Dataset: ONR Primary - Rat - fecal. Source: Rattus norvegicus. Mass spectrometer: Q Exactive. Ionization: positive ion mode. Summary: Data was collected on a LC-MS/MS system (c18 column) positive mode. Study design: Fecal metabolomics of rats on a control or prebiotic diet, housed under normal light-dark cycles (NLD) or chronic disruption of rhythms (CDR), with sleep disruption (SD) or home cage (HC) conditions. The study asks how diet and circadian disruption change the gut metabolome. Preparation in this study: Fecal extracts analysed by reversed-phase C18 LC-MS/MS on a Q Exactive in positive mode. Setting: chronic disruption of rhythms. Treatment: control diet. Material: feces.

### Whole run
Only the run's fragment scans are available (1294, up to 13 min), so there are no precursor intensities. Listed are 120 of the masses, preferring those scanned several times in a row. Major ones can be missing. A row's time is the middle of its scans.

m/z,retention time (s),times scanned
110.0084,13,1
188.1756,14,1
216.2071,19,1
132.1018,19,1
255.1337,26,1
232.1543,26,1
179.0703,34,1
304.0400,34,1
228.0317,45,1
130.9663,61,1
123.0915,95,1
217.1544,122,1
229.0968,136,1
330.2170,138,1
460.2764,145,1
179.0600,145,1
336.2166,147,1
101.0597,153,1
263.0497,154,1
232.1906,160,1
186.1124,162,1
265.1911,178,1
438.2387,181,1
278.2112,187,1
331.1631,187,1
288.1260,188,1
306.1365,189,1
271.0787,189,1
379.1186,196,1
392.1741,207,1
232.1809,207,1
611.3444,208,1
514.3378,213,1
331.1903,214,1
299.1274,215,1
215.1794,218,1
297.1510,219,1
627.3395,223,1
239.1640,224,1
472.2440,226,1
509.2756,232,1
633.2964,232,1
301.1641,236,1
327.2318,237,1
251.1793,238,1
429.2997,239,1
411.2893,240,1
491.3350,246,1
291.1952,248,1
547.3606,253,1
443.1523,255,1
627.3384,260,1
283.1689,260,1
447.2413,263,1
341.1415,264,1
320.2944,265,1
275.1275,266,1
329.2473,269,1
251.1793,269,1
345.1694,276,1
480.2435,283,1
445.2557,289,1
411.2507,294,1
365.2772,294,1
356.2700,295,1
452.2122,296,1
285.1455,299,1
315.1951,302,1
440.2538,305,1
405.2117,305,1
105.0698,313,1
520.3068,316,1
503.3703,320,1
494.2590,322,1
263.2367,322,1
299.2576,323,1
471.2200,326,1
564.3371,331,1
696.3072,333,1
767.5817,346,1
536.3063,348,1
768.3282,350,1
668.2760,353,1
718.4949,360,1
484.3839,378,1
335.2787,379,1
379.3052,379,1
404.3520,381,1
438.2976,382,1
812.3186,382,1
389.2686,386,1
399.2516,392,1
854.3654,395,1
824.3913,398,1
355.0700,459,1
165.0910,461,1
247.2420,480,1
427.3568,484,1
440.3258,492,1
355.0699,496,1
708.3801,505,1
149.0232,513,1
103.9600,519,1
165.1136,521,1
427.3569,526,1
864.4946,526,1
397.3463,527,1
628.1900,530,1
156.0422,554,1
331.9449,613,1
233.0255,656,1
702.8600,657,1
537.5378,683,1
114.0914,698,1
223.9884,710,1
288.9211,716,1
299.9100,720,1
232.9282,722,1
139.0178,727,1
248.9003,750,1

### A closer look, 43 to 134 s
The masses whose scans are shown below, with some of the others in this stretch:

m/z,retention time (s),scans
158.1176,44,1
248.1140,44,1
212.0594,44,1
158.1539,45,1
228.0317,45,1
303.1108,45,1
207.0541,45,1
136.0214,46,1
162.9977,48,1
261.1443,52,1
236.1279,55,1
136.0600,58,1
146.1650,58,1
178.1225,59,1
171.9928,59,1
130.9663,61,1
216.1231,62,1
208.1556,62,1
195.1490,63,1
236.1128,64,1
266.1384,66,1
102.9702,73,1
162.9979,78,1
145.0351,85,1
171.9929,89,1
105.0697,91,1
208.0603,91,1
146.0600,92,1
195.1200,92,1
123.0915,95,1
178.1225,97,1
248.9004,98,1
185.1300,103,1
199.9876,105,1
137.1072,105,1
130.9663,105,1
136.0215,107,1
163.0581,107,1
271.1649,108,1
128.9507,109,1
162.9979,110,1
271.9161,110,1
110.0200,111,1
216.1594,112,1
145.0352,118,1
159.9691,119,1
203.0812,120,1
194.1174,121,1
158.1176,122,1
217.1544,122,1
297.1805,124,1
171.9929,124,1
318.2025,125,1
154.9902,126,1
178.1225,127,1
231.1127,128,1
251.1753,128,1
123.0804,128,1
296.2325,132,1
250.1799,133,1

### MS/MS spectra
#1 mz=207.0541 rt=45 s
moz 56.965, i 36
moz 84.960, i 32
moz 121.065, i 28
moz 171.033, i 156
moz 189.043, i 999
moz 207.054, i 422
Probably not a sample metabolite as such: calcium adduct ion, CaC6H15O5+.

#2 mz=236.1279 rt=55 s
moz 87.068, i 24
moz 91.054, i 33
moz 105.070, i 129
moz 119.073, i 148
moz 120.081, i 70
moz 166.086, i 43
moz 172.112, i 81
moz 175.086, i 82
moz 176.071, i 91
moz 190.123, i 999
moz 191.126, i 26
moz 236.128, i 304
Likely formula C13H17NO3 ([M+H]+, ion C13H18NO3+). Class: Carboxylic acids and derivatives.
Ranked candidates for C13H17NO3 [M+H]+:
- CC(=O)C(C)NC(Cc1ccccc1)C(=O)O (in silico) (19%)
- other (81%)
Annotated peaks:
- 105.070 C8H9+
- 119.073 C8H9N+•
- 120.081 C8H10N+
- 166.086 C9H12NO2+
- 172.112 C12H14N+
- 176.071 C10H10NO2+
- 190.123 C12H16NO+
- 236.128 C13H18NO3+ precursor

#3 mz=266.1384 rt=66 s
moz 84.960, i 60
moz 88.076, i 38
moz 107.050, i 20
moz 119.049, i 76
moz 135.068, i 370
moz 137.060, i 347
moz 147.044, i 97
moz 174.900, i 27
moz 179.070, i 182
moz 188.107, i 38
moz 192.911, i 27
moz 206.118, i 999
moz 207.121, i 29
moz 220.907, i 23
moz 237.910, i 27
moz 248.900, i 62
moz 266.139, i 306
Ion formula C14H20NO4+; adduct and structure open. Class: Carboxylic acids and derivatives.
Annotated peaks:
- 119.049 C8H7O+
- 135.068 C8H9NO+•
- 137.060 C8H9O2+
- 147.044 C9H7O2+
- 179.070 C10H11O3+
- 206.118 C12H16NO2+
- 266.139 C14H20NO4+ precursor

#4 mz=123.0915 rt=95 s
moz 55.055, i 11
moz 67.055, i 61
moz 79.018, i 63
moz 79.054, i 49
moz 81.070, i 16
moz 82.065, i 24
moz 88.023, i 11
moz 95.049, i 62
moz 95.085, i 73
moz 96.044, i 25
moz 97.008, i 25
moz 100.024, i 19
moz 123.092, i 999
Tentative composition C7H11N2+.

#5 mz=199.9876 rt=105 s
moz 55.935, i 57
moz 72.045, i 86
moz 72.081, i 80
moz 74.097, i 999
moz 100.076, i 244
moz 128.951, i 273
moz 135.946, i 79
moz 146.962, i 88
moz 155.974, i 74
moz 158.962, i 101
Likely inorganic or metal-containing ion.

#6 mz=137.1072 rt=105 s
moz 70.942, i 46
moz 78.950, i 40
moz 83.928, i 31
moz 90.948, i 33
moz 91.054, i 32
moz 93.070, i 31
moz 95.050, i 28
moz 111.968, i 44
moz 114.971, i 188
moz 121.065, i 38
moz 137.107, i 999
Likely formula C8H12N2 ([M+H]+, ion C8H13N2+).

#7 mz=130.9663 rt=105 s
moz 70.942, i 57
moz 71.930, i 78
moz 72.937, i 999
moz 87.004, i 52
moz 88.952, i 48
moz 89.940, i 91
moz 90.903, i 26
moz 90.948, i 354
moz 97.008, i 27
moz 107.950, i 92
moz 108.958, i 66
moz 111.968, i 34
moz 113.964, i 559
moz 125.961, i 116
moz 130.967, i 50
Likely inorganic or metal-containing ion.

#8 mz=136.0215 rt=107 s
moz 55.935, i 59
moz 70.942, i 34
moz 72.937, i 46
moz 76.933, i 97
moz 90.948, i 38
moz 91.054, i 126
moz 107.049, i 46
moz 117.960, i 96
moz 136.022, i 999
Likely inorganic or metal-containing ion.

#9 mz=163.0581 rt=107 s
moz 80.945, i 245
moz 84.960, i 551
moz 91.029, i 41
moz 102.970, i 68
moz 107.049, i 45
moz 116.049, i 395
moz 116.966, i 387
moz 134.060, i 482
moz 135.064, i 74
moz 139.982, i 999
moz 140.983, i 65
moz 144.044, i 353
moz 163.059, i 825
Ion formula C9H8NO2+; adduct and structure open. The selected precursor is its M+1 isotope peak.

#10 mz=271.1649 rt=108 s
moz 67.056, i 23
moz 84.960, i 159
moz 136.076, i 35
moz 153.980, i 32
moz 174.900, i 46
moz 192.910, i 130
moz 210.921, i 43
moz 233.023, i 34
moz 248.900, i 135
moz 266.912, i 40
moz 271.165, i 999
Likely inorganic or metal-containing ion.

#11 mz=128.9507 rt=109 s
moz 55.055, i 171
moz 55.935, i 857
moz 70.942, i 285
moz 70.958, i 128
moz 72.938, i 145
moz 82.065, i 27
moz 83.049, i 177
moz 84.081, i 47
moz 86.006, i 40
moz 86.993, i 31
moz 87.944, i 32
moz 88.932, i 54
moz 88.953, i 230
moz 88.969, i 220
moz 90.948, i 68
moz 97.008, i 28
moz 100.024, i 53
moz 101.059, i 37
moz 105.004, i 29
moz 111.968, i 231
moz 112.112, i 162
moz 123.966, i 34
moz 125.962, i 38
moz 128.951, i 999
Likely inorganic or metal-containing ion.

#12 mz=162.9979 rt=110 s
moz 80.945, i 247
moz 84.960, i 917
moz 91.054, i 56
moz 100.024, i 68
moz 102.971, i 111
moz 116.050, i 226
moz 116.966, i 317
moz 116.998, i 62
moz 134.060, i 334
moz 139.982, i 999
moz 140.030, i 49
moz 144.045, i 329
Likely inorganic or metal-containing ion.

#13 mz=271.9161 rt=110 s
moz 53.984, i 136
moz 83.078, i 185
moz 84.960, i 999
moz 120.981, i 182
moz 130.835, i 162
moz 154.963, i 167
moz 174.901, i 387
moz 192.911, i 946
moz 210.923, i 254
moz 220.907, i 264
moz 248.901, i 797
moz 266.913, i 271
Likely inorganic or metal-containing ion.

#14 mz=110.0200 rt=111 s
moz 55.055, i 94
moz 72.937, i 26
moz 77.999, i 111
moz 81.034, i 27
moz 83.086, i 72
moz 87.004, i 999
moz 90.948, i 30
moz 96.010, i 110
Likely inorganic or metal-containing ion. A better scan would help confirm this.

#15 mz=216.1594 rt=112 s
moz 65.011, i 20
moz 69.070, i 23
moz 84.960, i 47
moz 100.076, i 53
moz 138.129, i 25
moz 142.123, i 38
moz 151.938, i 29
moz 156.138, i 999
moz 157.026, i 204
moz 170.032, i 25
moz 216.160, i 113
Likely formula C11H21NO3 ([M+H]+, ion C11H22NO3+).
Annotated peaks:
- 100.076 C5H10NO+
- 156.138 C9H18NO+
- 216.160 C11H22NO3+ precursor

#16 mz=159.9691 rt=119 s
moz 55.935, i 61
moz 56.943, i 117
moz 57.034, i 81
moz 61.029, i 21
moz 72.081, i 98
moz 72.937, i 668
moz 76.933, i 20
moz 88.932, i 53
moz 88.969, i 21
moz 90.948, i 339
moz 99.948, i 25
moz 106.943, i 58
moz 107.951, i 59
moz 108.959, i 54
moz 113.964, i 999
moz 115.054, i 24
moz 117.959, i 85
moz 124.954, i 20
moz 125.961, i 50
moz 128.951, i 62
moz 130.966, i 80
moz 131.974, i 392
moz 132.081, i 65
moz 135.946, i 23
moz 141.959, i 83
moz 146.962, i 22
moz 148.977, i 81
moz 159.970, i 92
Likely inorganic or metal-containing ion.

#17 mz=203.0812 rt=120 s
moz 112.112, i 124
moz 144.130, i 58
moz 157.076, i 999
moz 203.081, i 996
Likely formula C11H10N2O2 ([M+H]+, ion C11H11N2O2+).
Ranked candidates for C11H10N2O2 [M+H]+:
- 2-(3-phenylpyrazol-1-yl)acetic acid, O=C(O)Cn1ccc(-c2ccccc2)n1 (12%)
- other (88%)
Annotated peaks:
- 157.076 C10H9N2+
- 203.081 C11H11N2O2+ precursor

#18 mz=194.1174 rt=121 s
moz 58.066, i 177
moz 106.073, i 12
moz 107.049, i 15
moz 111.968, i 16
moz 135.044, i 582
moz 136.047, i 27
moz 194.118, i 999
[M]+ of C11H16NO2; a weak lead is (4-carboxyphenyl)methyl-trimethylazanium, C[N+](C)(C)Cc1ccc(C(=O)O)cc1 or something close to it.
Ranked candidates for C11H16NO2 [M]+:
- (4-carboxyphenyl)methyl-trimethylazanium, C[N+](C)(C)Cc1ccc(C(=O)O)cc1 (48%)
- (3-carboxyphenyl)methyl-trimethylazanium, C[N+](C)(C)Cc1cccc(C(=O)O)c1 (6%)
- other (46%)
Annotated peaks:
- 58.066 C3H8N+
- 135.044 C8H7O2+
- 194.118 C11H16NO2+ precursor

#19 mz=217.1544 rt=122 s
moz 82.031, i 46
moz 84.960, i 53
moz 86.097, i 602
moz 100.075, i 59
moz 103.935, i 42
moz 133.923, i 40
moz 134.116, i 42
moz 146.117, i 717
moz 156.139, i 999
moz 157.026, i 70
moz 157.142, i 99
Tentative composition C10H21N2O3+. Class: Carboxylic acids and derivatives.
Ranked candidates for C10H20N2O3 [M+H]+:
- COC(=O)C(CC(C)C)NC(=O)C(C)N (in silico) (11%)
- other (89%)
Annotated peaks:
- 86.097 C5H12N+
- 100.075 C5H10NO+
- 146.117 C7H16NO2+
- 156.139 C9H18NO+

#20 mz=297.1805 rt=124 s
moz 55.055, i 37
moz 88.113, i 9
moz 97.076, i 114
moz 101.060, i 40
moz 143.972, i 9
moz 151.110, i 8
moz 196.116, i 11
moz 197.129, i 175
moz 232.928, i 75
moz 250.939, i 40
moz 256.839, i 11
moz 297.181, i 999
Tentative composition C15H25N2O4+.
Annotated peaks:
- 55.055 C4H7+
- 88.113 C5H14N+
- 97.076 C5H9N2+
- 101.060 C5H9O2+
- 197.129 C10H17N2O2+
- 297.181 C15H25N2O4+ precursor

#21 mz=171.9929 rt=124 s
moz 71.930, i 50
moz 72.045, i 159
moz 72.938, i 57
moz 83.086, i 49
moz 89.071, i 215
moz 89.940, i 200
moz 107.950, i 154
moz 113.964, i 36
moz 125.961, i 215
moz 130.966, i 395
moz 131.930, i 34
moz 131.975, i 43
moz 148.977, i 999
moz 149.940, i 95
Likely inorganic or metal-containing ion.

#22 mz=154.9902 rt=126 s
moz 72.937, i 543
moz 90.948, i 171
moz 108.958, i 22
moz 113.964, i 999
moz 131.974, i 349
Likely inorganic or metal-containing ion.

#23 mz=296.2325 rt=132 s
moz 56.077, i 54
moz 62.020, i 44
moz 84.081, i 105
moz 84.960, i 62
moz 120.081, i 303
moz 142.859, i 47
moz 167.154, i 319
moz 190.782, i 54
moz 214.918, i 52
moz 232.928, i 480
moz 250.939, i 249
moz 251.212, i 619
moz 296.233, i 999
Tentative composition C16H30N3O2+. A better scan would help confirm this.
Ranked candidates for C16H29N3O2 [M+H]+:
- CC(C)CC(=O)NC(C(=O)N1CC2CNCC2C1)C(C)C (7%)
- CN1CCN(CCC(=O)OC2CC3CCC(C2)N3C)CC1 (3%)
- other (90%)
Annotated peaks:
- 84.081 C5H10N+
- 120.081 C8H10N+
- 167.154 C10H19N2+
- 251.212 C15H27N2O+
- 296.233 C16H30N3O2+ precursor

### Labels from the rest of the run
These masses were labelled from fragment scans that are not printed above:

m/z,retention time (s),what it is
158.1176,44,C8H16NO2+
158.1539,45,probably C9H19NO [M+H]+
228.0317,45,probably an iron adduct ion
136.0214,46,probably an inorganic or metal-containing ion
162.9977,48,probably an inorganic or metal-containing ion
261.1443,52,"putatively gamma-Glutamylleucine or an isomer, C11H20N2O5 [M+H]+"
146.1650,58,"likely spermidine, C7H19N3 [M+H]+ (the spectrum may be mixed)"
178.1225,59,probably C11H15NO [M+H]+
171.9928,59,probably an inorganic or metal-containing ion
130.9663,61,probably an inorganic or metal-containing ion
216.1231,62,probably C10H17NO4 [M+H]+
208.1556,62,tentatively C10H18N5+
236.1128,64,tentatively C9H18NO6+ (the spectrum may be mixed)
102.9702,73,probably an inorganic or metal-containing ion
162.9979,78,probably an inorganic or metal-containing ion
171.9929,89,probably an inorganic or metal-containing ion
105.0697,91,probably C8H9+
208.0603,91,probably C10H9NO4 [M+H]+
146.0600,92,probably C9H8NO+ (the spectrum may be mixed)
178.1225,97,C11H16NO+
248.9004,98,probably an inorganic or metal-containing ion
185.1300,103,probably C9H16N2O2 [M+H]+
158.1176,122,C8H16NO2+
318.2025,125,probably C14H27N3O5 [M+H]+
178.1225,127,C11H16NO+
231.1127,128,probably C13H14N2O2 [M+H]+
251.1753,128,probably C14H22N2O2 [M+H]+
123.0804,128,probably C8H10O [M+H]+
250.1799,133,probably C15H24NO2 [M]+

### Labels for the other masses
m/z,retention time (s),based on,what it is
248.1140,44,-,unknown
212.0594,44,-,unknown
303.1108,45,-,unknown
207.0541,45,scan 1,probably a calcium adduct ion
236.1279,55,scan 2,probably C13H17NO3 [M+H]+
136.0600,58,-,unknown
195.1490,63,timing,probably [M+NH4]+ of the molecule that gives 178.1225 (C11H15NO)
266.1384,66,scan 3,C14H20NO4+
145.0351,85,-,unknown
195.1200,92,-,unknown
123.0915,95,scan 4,tentatively C7H11N2+
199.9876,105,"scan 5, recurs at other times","probably an inorganic or metal-containing ion (perhaps background, or a peak's tail)"
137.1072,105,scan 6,probably C8H12N2 [M+H]+
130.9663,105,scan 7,probably an inorganic or metal-containing ion
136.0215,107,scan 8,probably an inorganic or metal-containing ion
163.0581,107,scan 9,perhaps an isotope peak of C9H8NO2+
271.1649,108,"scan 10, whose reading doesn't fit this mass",unknown
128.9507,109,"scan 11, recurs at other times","probably an inorganic or metal-containing ion (perhaps background, or a peak's tail)"
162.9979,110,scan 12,probably an inorganic or metal-containing ion
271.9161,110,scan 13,probably an inorganic or metal-containing ion
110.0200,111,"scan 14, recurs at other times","probably an inorganic or metal-containing ion (perhaps background, or a peak's tail)"
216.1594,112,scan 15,probably C11H21NO3 [M+H]+
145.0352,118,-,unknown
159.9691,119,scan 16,probably an inorganic or metal-containing ion
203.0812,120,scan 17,probably C11H10N2O2 [M+H]+
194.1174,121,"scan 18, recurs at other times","tentatively (4-carboxyphenyl)methyl-trimethylazanium or an isomer, C11H16NO2 [M]+, usually a lab contaminant (perhaps background, or a peak's tail)"
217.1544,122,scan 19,tentatively C10H21N2O3+
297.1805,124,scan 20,tentatively C15H25N2O4+
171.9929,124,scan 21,probably an inorganic or metal-containing ion
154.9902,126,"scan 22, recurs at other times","probably an inorganic or metal-containing ion (perhaps background, or a peak's tail)"
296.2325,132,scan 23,tentatively C16H30N3O2+

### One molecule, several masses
- At 59 s, 2 masses probably come from one molecule, C11H15NO: 178.1225 [M+H]+ and 195.1490 [M+NH4]+.